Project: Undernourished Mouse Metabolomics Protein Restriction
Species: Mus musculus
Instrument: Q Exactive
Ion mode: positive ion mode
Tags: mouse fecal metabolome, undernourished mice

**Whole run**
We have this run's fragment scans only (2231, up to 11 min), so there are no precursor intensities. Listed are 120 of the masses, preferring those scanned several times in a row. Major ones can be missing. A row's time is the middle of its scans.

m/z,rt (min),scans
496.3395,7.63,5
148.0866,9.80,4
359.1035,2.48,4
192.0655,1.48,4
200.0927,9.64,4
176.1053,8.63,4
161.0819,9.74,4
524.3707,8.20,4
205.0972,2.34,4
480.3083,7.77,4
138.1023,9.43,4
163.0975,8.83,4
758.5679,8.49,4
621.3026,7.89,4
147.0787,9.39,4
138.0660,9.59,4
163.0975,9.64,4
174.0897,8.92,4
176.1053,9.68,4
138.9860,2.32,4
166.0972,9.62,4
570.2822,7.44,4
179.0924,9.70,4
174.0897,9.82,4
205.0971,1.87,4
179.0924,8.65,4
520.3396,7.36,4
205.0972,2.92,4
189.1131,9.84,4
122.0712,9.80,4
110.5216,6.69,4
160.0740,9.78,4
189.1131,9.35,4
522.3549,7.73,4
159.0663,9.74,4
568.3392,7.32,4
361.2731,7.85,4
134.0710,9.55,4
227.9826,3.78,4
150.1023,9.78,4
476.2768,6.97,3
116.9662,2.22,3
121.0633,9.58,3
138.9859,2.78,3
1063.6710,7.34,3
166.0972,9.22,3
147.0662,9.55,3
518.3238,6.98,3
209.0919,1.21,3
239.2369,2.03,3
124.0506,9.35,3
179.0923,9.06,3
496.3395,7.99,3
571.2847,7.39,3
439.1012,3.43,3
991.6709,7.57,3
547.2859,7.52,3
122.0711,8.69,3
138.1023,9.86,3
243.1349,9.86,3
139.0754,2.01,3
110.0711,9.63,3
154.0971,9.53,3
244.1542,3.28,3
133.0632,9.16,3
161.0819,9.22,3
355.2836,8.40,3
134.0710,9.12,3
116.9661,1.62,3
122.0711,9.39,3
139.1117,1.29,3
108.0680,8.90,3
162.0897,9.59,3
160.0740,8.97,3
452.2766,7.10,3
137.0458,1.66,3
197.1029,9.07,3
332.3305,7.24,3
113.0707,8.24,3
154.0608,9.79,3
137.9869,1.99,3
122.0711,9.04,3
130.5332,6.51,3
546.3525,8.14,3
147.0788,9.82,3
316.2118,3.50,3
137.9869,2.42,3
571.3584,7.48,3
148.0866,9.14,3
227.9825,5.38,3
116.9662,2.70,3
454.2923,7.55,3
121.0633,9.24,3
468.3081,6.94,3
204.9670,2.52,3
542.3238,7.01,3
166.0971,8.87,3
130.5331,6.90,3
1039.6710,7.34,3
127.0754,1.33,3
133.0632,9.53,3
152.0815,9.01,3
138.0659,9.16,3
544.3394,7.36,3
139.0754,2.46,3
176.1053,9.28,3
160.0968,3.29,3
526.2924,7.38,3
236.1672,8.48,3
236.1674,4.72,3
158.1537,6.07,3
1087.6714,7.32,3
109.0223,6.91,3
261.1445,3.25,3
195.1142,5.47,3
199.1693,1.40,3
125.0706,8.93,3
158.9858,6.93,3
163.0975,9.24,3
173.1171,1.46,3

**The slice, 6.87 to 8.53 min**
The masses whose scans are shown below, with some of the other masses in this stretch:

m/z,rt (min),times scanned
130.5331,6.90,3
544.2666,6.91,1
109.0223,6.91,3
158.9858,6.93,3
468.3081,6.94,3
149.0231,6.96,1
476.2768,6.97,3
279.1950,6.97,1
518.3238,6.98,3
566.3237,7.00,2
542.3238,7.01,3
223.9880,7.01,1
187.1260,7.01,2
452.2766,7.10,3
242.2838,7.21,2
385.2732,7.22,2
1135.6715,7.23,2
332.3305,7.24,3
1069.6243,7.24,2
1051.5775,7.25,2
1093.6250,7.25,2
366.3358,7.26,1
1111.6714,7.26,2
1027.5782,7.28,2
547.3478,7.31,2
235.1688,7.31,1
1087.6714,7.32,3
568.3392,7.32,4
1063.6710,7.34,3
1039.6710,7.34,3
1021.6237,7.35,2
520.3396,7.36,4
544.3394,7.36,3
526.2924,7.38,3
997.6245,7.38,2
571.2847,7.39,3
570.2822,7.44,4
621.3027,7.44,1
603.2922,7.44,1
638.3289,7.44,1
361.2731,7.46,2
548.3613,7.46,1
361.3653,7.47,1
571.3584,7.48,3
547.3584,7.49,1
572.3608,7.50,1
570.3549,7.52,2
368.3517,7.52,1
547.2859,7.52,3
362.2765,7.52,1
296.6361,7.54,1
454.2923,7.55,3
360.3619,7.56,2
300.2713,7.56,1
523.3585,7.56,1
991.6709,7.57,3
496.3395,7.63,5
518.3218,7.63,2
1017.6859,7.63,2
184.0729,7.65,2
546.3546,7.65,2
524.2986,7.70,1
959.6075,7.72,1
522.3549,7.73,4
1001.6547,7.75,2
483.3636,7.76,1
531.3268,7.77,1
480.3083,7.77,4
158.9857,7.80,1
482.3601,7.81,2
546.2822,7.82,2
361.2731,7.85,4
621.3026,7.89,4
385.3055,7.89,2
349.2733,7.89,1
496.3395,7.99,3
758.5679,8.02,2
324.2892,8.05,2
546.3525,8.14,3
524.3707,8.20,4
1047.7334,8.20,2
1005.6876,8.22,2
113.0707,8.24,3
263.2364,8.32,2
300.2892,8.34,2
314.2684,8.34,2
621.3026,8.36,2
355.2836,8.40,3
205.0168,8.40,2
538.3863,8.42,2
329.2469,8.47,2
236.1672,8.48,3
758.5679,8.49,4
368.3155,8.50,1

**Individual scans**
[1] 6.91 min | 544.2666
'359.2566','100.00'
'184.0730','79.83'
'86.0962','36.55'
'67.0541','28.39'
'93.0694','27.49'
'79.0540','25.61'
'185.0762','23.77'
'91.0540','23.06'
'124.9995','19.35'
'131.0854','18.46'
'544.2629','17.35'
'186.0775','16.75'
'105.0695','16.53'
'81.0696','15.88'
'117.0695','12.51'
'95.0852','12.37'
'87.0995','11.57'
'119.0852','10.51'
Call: Probably LPS 20:5, C26H42NO9P, as [M+H]+.
Peaks:
  67.0541 = C5H7+
  79.0540 = C6H7+
  81.0696 = C6H9+
  86.0962 = C5H12N+
  91.0540 = C7H7+
  93.0694 = C7H9+
  95.0852 = C7H11+
  105.0695 = C8H9+
  117.0695 = C9H9+
  119.0852 = C9H11+
  124.9995 = C2H6O4P+
  131.0854 = C10H11+
  184.0730 = C5H15NO4P+
  359.2566 = C23H35O3+
  544.2629 = C26H43NO9P+ (precursor)

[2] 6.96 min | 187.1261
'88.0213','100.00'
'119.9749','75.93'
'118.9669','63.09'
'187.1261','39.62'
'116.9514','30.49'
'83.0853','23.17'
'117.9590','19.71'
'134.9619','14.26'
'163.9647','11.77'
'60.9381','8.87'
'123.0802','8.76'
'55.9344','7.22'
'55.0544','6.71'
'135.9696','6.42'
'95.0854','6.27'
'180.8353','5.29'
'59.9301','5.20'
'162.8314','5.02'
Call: Best ion formula, uncertain: C9H19N2S+. The call may need more than this one scan. Some main peaks are unassigned, so the spectrum may be mixed.

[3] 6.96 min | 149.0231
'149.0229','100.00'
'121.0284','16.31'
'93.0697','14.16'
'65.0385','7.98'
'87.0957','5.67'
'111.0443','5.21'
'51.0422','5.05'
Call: Composition C8H5O3+; not identified further.

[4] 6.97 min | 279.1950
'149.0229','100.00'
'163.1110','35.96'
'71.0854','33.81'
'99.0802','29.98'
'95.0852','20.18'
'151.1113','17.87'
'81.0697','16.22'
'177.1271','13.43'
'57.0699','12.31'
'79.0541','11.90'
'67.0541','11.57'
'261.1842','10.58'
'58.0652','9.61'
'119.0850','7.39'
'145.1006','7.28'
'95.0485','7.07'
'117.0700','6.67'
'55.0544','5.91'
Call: Composition C17H27O3+; not identified further.
Peaks:
  55.0544 = C4H7+
  57.0699 = C4H9+
  67.0541 = C5H7+
  71.0854 = C5H11+
  79.0541 = C6H7+
  81.0697 = C6H9+
  95.0485 = C6H7O+
  95.0852 = C7H11+
  99.0802 = C6H11O+
  117.0700 = C9H9+
  119.0850 = C9H11+
  145.1006 = C11H13+
  151.1113 = C10H15O+
  163.1110 = C11H15O+
  177.1271 = C12H17O+
  261.1842 = C17H25O2+

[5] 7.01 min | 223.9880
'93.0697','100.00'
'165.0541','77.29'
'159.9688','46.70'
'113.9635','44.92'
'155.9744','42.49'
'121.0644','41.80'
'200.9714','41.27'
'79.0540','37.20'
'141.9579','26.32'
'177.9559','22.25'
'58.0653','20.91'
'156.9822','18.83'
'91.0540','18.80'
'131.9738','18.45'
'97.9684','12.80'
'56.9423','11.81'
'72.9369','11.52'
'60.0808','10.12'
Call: Likely inorganic or metal-containing ion.

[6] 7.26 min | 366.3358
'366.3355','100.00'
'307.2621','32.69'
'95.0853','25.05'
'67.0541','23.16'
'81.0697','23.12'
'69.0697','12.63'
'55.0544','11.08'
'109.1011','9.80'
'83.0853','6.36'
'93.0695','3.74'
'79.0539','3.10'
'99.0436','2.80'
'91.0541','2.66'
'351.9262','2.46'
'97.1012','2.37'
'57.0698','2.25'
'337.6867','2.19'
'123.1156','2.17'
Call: Tentatively the lipid FA 18:2 ester of choline (C23H44NO2, [M]+).
Peaks:
  55.0544 = C4H7+
  57.0698 = C4H9+
  67.0541 = C5H7+
  69.0697 = C5H9+
  79.0539 = C6H7+
  81.0697 = C6H9+
  83.0853 = C6H11+
  91.0541 = C7H7+
  93.0695 = C7H9+
  95.0853 = C7H11+
  97.1012 = C7H13+
  99.0436 = C5H7O2+
  109.1011 = C8H13+
  123.1156 = C9H15+
  307.2621 = C20H35O2+
  366.3355 = C23H44NO2+ (precursor)

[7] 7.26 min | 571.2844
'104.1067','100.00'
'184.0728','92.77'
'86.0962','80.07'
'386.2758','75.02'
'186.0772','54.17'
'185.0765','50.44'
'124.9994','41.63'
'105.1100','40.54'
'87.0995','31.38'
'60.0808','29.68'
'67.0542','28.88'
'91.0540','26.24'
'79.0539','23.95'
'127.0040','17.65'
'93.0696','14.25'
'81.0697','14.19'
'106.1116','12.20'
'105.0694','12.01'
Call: Tentatively the lipid LPS 22:6 (C28H44NO9P, [M+H]+). The selected precursor is its M+1 isotope peak.

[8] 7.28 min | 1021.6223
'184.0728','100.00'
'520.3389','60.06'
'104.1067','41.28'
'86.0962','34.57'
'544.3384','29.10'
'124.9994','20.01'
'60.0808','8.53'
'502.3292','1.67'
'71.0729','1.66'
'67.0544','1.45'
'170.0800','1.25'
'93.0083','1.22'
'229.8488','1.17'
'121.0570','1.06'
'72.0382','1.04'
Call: Fragments with one fitting formula: 104.1067 C5H14NO+, 86.0962 C5H12N+, 60.0808 C3H10N+. Often a marker: 104.1067 (choline); isomers are possible. No formula scored well. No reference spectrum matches.

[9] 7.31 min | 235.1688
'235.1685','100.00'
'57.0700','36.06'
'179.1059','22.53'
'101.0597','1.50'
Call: [M+H]+ of C15H22O2; probably 3,5-Ditert-butyl-4-hydroxybenzaldehyde, CC(C)(C)c1cc(C=O)cc(C(C)(C)C)c1O or a near isomer.
Peaks:
  57.0700 = C4H9+
  101.0597 = C5H9O2+
  179.1059 = C11H15O2+
  235.1685 = C15H23O2+ (precursor)
Candidates for C15H22O2 [M+H]+, with the chance of each:
  3,5-Ditert-butyl-4-hydroxybenzaldehyde, CC(C)(C)c1cc(C=O)cc(C(C)(C)C)c1O, p=44%
  3,5-Di-tert-butylsalicylaldehyde, CC(C)(C)c1cc(C=O)c(O)c(C(C)(C)C)c1, p=11%
  2-methylpropyl 4-tert-butylbenzoate, CC(C)COC(=O)c1ccc(C(C)(C)C)cc1, p=6%
  none of these, p=39%

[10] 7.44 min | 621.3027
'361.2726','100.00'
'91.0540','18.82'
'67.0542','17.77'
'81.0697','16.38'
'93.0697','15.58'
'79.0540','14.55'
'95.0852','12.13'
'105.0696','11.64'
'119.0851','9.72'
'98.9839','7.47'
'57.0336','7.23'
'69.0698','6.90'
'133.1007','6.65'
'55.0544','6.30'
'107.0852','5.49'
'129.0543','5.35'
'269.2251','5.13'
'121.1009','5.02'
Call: Tentatively the lipid LPI 20:4 (C29H49O12P, [M+H]+).
Peaks:
  55.0544 = C4H7+
  57.0336 = C3H5O+
  67.0542 = C5H7+
  69.0698 = C5H9+
  79.0540 = C6H7+
  81.0697 = C6H9+
  91.0540 = C7H7+
  93.0697 = C7H9+
  95.0852 = C7H11+
  98.9839 = H4O4P+
  105.0696 = C8H9+
  107.0852 = C8H11+
  119.0851 = C9H11+
  121.1009 = C9H13+
  129.0543 = C6H9O3+
  133.1007 = C10H13+
  269.2251 = C20H29+
  361.2726 = C23H37O3+

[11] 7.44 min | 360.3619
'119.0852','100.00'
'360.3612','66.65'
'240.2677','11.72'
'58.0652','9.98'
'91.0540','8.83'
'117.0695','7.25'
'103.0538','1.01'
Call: [M]+ of C25H46N; a weak lead is (4-ethylphenyl)methyl-dimethyl-tetradecylazanium, CCCCCCCCCCCCCC[N+](C)(C)Cc1ccc(CC)cc1 or something close to it. Likely class: Benzene and substituted derivatives.
Peaks:
  58.0652 = C3H8N+
  91.0540 = C7H7+
  117.0695 = C9H9+
  119.0852 = C9H11+
  240.2677 = C16H34N+
  360.3612 = C25H46N+ (precursor)

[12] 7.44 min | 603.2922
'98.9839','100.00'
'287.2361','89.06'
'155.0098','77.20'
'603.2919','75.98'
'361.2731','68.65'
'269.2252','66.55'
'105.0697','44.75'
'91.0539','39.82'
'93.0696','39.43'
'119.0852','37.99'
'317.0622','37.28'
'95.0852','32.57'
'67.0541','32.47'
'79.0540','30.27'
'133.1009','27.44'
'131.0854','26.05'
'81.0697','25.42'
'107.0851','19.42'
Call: Comes out with scan 10, and together they fit one molecule, C29H49O12P, as [M+H]+ there and [M+H-H2O]+ here. So this ion is probably C29H48O11P+.
Peaks:
  67.0541 = C5H7+
  79.0540 = C6H7+
  81.0697 = C6H9+
  91.0539 = C7H7+
  93.0696 = C7H9+
  95.0852 = C7H11+
  98.9839 = H4O4P+
  105.0697 = C8H9+
  107.0851 = C8H11+
  119.0852 = C9H11+
  131.0854 = C10H11+
  133.1009 = C10H13+
  155.0098 = C3H8O5P+
  269.2252 = C20H29+
  287.2361 = C20H31O+
  317.0622 = C9H18O10P+
  361.2731 = C23H37O3+
  603.2919 = C29H48O11P+ (precursor)

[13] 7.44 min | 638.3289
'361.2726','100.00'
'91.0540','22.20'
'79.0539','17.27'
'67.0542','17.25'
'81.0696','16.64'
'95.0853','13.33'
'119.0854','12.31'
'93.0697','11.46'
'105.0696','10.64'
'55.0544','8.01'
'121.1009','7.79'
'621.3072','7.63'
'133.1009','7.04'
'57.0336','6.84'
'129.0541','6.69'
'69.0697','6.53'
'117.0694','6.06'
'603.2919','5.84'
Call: Appears at about the same time as scan 10, and together they fit one molecule, C29H49O12P, as [M+H]+ there and [M+NH4]+ here. Tentatively the lipid LPI 20:4 (C29H49O12P, [M+NH4]+).
Peaks:
  55.0544 = C4H7+
  57.0336 = C3H5O+
  67.0542 = C5H7+
  69.0697 = C5H9+
  79.0539 = C6H7+
  81.0696 = C6H9+
  91.0540 = C7H7+
  93.0697 = C7H9+
  95.0853 = C7H11+
  105.0696 = C8H9+
  117.0694 = C9H9+
  119.0854 = C9H11+
  121.1009 = C9H13+
  129.0541 = C6H9O3+
  133.1009 = C10H13+
  361.2726 = C23H37O3+
  603.2919 = C29H48O11P+

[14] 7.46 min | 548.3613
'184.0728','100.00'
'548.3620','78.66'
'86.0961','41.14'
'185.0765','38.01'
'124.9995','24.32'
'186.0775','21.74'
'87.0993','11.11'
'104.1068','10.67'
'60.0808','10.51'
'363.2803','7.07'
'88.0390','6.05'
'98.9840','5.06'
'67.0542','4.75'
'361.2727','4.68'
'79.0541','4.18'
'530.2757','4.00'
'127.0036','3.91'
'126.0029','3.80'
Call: Best ion formula, uncertain: C28H53NO7P+. The selected precursor is its M+2 isotope peak.

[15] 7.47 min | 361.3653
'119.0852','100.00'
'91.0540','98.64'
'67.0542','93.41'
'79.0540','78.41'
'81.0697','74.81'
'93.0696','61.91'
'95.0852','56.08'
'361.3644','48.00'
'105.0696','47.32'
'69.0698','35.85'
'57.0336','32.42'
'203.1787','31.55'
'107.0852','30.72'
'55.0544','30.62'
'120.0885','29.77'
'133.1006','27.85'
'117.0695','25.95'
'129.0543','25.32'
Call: Fragments with one fitting formula: 133.1006 C10H13+, 129.0543 C6H9O3+, 119.0852 C9H11+, 117.0695 C9H9+, 107.0852 C8H11+, 105.0696 C8H9+, 95.0852 C7H11+, 93.0696 C7H9+, 91.0540 C7H7+, 81.0697 C6H9+, 79.0540 C6H7+, 69.0698 C5H9+, 67.0542 C5H7+, 57.0336 C3H5O+, 55.0544 C4H7+. Often a marker: 91.0540 (benzyl or tropylium); isomers are possible. No formula scored well. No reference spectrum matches.

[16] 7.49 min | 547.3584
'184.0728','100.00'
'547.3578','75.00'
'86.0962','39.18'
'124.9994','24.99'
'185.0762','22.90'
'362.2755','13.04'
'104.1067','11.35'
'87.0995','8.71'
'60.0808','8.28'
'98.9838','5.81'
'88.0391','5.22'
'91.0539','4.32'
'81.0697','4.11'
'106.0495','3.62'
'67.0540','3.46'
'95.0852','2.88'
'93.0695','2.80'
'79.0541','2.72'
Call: Probably LPC 20:3, C28H52NO7P, as [M+H]+. The selected precursor is its M+1 isotope peak.

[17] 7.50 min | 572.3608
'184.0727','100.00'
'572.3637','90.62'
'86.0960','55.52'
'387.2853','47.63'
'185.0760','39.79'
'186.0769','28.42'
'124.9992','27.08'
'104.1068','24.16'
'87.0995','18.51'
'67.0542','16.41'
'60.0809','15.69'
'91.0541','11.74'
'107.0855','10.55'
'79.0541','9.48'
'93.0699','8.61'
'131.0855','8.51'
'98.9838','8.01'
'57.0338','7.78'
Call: Fragments with one fitting formula: 131.0855 C10H11+, 107.0855 C8H11+, 104.1068 C5H14NO+, 93.0699 C7H9+, 91.0541 C7H7+, 86.0960 C5H12N+, 79.0541 C6H7+, 67.0542 C5H7+, 60.0809 C3H10N+, 57.0338 C3H5O+. Often a marker: 104.1068 (choline); isomers are possible. No formula scored well. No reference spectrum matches.

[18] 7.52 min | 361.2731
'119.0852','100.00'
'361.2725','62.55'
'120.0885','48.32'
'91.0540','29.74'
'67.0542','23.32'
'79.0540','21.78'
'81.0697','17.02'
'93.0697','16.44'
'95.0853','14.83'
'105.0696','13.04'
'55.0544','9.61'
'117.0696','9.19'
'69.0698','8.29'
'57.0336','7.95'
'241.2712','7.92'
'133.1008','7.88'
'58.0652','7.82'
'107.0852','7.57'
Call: Ion C23H37O3+, likely [M+H]+ of C23H36O3; structure open.
Peaks:
  55.0544 = C4H7+
  57.0336 = C3H5O+
  67.0542 = C5H7+
  69.0698 = C5H9+
  79.0540 = C6H7+
  81.0697 = C6H9+
  91.0540 = C7H7+
  93.0697 = C7H9+
  95.0853 = C7H11+
  105.0696 = C8H9+
  107.0852 = C8H11+
  117.0696 = C9H9+
  119.0852 = C9H11+
  133.1008 = C10H13+
  361.2725 = C23H37O3+ (precursor)

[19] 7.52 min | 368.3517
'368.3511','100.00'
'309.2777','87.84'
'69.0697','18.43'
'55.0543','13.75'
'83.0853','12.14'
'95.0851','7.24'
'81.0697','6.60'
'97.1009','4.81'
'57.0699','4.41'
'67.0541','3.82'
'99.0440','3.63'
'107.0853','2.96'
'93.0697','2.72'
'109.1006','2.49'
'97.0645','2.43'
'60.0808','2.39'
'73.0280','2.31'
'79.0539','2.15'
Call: Tentatively the lipid FA 18:1 ester of choline (C23H46NO2, [M]+).
Peaks:
  55.0543 = C4H7+
  57.0699 = C4H9+
  67.0541 = C5H7+
  69.0697 = C5H9+
  81.0697 = C6H9+
  83.0853 = C6H11+
  95.0851 = C7H11+
  97.1009 = C7H13+
  99.0440 = C5H7O2+
  309.2777 = C20H37O2+
  368.3511 = C23H46NO2+ (precursor)

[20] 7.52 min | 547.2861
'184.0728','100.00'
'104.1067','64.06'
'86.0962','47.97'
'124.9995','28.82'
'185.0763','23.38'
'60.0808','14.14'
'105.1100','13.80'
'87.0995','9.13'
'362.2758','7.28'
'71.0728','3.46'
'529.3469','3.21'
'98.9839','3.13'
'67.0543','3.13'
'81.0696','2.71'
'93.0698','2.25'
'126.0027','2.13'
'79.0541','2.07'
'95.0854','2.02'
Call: Fragments with one fitting formula: 104.1067 C5H14NO+, 86.0962 C5H12N+, 60.0808 C3H10N+. Often a marker: 104.1067 (choline); isomers are possible. No formula scored well. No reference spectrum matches.

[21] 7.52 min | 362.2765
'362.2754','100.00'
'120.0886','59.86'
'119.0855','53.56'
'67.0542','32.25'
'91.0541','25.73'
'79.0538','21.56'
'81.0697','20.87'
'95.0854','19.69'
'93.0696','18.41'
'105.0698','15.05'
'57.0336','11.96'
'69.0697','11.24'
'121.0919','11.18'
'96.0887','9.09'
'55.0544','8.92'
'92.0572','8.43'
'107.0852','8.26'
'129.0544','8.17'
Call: Ion C23H37O3+, likely [M+H]+ of C23H36O3; structure open. The selected precursor is its M+1 isotope peak.

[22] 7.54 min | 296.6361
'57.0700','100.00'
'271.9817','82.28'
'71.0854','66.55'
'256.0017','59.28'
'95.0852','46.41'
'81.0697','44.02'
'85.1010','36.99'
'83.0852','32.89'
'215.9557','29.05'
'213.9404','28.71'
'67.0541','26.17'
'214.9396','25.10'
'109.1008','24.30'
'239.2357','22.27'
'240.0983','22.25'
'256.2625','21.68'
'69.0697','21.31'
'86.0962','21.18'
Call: Fragments with one fitting formula: 95.0852 C7H11+, 86.0962 C5H12N+, 85.1010 C6H13+, 83.0852 C6H11+, 81.0697 C6H9+, 71.0854 C5H11+, 69.0697 C5H9+, 67.0541 C5H7+, 57.0700 C4H9+. No formula scored well. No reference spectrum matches.

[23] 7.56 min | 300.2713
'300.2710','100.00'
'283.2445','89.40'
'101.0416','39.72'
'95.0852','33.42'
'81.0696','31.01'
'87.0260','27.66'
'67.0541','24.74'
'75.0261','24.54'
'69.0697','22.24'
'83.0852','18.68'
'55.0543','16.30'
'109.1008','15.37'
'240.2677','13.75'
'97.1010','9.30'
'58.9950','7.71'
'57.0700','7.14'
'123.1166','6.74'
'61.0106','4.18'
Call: Ion C18H38NS+, likely [M+H]+ of C18H37NS; structure open.
Peaks:
  55.0543 = C4H7+
  57.0700 = C4H9+
  58.9950 = C2H3S+
  61.0106 = C2H5S+
  67.0541 = C5H7+
  69.0697 = C5H9+
  75.0261 = C3H7S+
  81.0696 = C6H9+
  83.0852 = C6H11+
  87.0260 = C4H7S+
  95.0852 = C7H11+
  97.1010 = C7H13+
  101.0416 = C5H9S+
  109.1008 = C8H13+
  123.1166 = C9H15+
  240.2677 = C16H34N+
  283.2445 = C18H35S+
  300.2710 = C18H38NS+ (precursor)

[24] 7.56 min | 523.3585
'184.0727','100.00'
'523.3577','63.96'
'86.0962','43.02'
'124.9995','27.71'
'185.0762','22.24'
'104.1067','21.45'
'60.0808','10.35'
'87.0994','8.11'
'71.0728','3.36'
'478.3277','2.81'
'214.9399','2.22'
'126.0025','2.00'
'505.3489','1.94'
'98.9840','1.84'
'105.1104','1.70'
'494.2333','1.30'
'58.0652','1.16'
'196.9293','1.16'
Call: Composition C26H53NO7P+; not identified further. Likely class: Glycerophospholipids. The selected precursor is its M+1 isotope peak.

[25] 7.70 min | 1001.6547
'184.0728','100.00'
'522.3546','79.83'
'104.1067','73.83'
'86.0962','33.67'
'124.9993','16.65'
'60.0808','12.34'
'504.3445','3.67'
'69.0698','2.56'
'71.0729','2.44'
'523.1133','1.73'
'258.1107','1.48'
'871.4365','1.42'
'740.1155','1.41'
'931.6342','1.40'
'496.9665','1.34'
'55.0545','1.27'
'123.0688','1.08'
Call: Fragments with one fitting formula: 104.1067 C5H14NO+, 86.0962 C5H12N+, 60.0808 C3H10N+. Often a marker: 104.1067 (choline); isomers are possible. No formula scored well. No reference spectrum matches.

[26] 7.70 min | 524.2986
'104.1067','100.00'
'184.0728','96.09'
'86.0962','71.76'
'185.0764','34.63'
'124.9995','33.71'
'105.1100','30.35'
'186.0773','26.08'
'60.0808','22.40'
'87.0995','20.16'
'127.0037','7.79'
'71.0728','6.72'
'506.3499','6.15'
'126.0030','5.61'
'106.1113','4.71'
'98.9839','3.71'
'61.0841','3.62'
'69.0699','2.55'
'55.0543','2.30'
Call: Tentatively the lipid PC 16:1;O (C24H46NO9P, [M+H]+).
Peaks:
  60.0808 = C3H10N+
  86.0962 = C5H12N+
  104.1067 = C5H14NO+
  124.9995 = C2H6O4P+
  184.0728 = C5H15NO4P+

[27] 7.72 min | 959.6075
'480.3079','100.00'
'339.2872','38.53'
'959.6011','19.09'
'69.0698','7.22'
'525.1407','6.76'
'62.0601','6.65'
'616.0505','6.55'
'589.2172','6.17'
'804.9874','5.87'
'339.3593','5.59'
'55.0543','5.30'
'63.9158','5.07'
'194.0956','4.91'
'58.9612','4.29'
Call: Composition C46H93N2O14P2+; not identified further. This scan alone may not settle the call.
Peaks:
  55.0543 = C4H7+
  62.0601 = C2H8NO+
  69.0698 = C5H9+
  194.0956 = C14H12N+
  339.2872 = C21H39O3+
  589.2172 = C23H43O13P2+
  959.6011 = C46H93N2O14P2+ (precursor)

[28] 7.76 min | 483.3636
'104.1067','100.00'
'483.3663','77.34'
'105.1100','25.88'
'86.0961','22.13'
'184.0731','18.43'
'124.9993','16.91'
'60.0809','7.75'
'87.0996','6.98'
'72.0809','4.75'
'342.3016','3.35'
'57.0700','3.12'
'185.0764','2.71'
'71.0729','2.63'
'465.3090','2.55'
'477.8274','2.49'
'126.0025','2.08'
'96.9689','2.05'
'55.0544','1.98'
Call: Probably LPC O-16:0, C24H52NO6P, as [M+H]+. The selected precursor is its M+1 isotope peak.

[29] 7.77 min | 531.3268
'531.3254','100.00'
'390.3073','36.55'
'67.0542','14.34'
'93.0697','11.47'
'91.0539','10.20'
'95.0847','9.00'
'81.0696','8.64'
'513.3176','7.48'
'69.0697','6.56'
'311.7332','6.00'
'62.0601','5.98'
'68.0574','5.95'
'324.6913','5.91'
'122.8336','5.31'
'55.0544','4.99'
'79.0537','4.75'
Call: Composition C27H49NO7P+; not identified further. Likely class: Glycerophospholipids. The selected precursor is its M+1 isotope peak.

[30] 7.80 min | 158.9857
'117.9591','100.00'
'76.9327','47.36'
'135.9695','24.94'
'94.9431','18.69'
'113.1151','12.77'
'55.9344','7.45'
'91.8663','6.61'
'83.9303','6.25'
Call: Likely inorganic or metal-containing ion.

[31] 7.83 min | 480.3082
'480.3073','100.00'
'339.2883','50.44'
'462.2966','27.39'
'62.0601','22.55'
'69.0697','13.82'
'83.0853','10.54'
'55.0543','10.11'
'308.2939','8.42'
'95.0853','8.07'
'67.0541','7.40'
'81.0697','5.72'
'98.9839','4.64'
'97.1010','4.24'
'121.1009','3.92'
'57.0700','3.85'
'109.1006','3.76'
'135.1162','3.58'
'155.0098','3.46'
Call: Lipid: LPE 18:1 (C23H46NO7P, [M+H]+). The chain is known only by its carbons and double bonds.
Peaks:
  55.0543 = C4H7+
  57.0700 = C4H9+
  62.0601 = C2H8NO+
  67.0541 = C5H7+
  69.0697 = C5H9+
  81.0697 = C6H9+
  83.0853 = C6H11+
  95.0853 = C7H11+
  97.1010 = C7H13+
  98.9839 = H4O4P+
  109.1006 = C8H13+
  121.1009 = C9H13+
  135.1162 = C10H15+
  155.0098 = C3H8O5P+
  308.2939 = C20H38NO+
  339.2883 = C21H39O3+
  462.2966 = C23H45NO6P+
  480.3073 = C23H47NO7P+ (precursor)

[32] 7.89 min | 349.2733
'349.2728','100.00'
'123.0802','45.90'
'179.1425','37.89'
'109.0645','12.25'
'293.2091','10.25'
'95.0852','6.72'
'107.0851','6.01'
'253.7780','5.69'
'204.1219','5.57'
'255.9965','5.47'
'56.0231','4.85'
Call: Ion C22H37O3+, likely [M+H]+ of C22H36O3; structure open.
Peaks:
  95.0852 = C7H11+
  107.0851 = C8H11+
  109.0645 = C7H9O+
  123.0802 = C8H11O+
  179.1425 = C12H19O+
  293.2091 = C18H29O3+
  349.2728 = C22H37O3+ (precursor)
Candidates for C22H36O3 [M+H]+, with the chance of each:
  12,15-Epoxy-13,14-dimethyleicosa-10,12,14-trienoic acid, CCCCCc1oc(C=CCCCCCCCCC(=O)O)c(C)c1C, p=34%
  none of these, p=66%

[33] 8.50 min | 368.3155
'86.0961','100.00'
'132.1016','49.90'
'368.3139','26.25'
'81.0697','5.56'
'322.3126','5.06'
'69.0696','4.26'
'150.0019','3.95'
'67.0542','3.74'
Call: [M+H]+ of FA 16:1 amide of leucine, C22H41NO3.
Peaks:
  69.0696 = C5H9+
  81.0697 = C6H9+
  86.0961 = C5H12N+
  132.1016 = C6H14NO2+
  368.3139 = C22H42NO3+ (precursor)

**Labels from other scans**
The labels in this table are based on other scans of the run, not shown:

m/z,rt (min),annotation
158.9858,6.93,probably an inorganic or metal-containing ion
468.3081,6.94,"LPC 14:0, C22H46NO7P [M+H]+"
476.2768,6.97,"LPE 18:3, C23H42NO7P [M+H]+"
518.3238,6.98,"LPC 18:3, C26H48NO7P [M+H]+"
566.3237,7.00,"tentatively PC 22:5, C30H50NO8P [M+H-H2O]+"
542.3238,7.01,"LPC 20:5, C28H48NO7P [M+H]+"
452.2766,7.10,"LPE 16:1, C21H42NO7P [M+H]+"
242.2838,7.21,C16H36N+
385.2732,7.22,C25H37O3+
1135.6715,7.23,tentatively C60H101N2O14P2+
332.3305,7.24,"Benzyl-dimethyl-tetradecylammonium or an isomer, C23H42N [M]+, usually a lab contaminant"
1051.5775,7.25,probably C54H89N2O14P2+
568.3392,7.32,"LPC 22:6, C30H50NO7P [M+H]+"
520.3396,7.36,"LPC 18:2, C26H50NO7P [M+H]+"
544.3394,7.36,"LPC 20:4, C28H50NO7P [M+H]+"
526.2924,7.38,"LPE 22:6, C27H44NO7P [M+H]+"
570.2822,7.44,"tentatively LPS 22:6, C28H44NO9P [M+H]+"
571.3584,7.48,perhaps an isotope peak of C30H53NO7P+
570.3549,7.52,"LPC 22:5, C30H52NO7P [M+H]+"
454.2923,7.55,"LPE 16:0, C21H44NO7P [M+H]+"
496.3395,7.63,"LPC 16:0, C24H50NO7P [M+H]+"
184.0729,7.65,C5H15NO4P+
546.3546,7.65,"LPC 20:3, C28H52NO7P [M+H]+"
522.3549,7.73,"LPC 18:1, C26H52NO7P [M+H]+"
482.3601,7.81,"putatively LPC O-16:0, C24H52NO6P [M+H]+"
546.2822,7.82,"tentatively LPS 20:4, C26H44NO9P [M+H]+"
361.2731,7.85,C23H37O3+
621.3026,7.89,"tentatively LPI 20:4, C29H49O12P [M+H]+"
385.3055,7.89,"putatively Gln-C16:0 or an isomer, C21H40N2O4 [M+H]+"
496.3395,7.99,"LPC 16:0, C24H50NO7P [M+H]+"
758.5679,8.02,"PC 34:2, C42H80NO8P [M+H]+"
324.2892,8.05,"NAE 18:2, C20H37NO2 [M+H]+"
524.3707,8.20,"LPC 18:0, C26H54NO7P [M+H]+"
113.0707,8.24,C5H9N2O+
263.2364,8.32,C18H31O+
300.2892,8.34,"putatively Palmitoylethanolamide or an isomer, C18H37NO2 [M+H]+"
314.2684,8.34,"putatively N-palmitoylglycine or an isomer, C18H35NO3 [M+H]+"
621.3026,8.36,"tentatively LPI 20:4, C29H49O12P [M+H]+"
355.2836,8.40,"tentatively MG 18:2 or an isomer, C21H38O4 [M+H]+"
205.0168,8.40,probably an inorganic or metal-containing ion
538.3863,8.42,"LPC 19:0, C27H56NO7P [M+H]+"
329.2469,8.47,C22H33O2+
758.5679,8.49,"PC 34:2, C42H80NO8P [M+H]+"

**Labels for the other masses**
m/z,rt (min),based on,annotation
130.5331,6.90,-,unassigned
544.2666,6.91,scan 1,"likely LPS 20:5, C26H42NO9P [M+H]+"
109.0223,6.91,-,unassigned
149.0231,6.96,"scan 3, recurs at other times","probably C8H5O3+ (perhaps background, or a peak's tail)"
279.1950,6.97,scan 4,C17H27O3+
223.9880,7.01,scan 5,probably an inorganic or metal-containing ion
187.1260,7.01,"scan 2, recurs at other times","tentatively C9H19N2S+ (the spectrum may be mixed) (perhaps background, or a peak's tail)"
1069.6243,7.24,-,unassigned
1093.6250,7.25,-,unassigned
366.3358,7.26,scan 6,"tentatively FA 18:2 ester of choline, C23H44NO2 [M]+"
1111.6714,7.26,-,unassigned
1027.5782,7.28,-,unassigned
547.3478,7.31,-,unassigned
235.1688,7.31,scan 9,"likely 3,5-Ditert-butyl-4-hydroxybenzaldehyde or an isomer, C15H22O2 [M+H]+, usually a lab contaminant"
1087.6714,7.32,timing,probably [2M+H]+ of the molecule that gives 544.3394 (LPC 20:4)
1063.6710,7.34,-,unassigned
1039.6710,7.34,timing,probably [2M+H]+ of the molecule that gives 520.3396 (LPC 18:2)
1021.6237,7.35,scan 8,unassigned
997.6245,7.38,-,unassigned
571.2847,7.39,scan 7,perhaps an isotope peak of C28H45NO9P+
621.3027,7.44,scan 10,"tentatively LPI 20:4, C29H49O12P [M+H]+"
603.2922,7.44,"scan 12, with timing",probably [M+H-H2O]+ of the molecule that gives 621.3027 (tentatively LPI 20:4)
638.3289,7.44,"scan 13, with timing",probably [M+NH4]+ of the molecule that gives 621.3027 (tentatively LPI 20:4)
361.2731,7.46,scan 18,probably C23H36O3 [M+H]+
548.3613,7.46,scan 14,perhaps an isotope peak of C28H53NO7P+
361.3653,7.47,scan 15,unassigned
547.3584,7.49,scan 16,perhaps an isotope peak of C28H53NO7P+
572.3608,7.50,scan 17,unassigned
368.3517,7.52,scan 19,"tentatively FA 18:1 ester of choline, C23H46NO2 [M]+"
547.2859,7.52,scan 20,unassigned
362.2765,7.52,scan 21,perhaps an isotope peak of C23H37O3+
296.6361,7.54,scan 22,unassigned
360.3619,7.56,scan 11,"tentatively (4-ethylphenyl)methyl-dimethyl-tetradecylazanium or an isomer, C25H46N [M]+, usually a lab contaminant"
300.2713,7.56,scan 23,probably C18H37NS [M+H]+
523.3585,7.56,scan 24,perhaps an isotope peak of C26H53NO7P+
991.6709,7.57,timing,probably [2M+H]+ of the molecule that gives 496.3395 (LPC 16:0)
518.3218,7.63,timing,probably [M+Na]+ of the molecule that gives 496.3395 (LPC 16:0)
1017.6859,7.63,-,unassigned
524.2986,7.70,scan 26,"tentatively PC 16:1;O, C24H46NO9P [M+H]+"
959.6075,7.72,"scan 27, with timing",probably [2M+H]+ of the molecule that gives 480.3083 (LPE 18:1)
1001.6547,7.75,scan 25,unassigned
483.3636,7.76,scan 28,perhaps an isotope peak of C24H53NO6P+
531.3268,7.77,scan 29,perhaps an isotope peak of C27H49NO7P+
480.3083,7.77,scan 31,"LPE 18:1, C23H46NO7P [M+H]+"
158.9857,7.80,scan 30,probably an inorganic or metal-containing ion
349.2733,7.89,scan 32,probably C22H36O3 [M+H]+
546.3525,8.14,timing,probably [M+Na]+ of the molecule that gives 524.3707 (LPC 18:0)
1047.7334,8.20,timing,probably [2M+H]+ of the molecule that gives 524.3707 (LPC 18:0)
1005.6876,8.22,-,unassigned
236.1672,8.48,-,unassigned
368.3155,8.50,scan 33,"FA 16:1 amide of leucine, C22H41NO3 [M+H]+"

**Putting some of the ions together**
- At 7.36 min, 2 masses probably come from one molecule, LPC 18:2 (C26H50NO7P): 520.3396 [M+H]+ and 1039.6710 [2M+H]+.
- At 7.36 min, 2 masses probably come from one molecule, LPC 20:4 (C28H50NO7P): 544.3394 [M+H]+ and 1087.6714 [2M+H]+.
- At 7.44 min, 3 masses probably come from one molecule, tentatively LPI 20:4 (C29H49O12P): 621.3027 [M+H]+, 638.3289 [M+NH4]+ and 603.2922 [M+H-H2O]+.
- At 7.63 min, 3 masses probably come from one molecule, LPC 16:0 (C24H50NO7P): 496.3395 [M+H]+, 518.3218 [M+Na]+ and 991.6709 [2M+H]+.
- At 7.77 min, 2 masses probably come from one molecule, LPE 18:1 (C23H46NO7P): 480.3083 [M+H]+ and 959.6075 [2M+H]+.
- At 8.20 min, 3 masses probably come from one molecule, LPC 18:0 (C26H54NO7P): 524.3707 [M+H]+, 546.3525 [M+Na]+ and 1047.7334 [2M+H]+.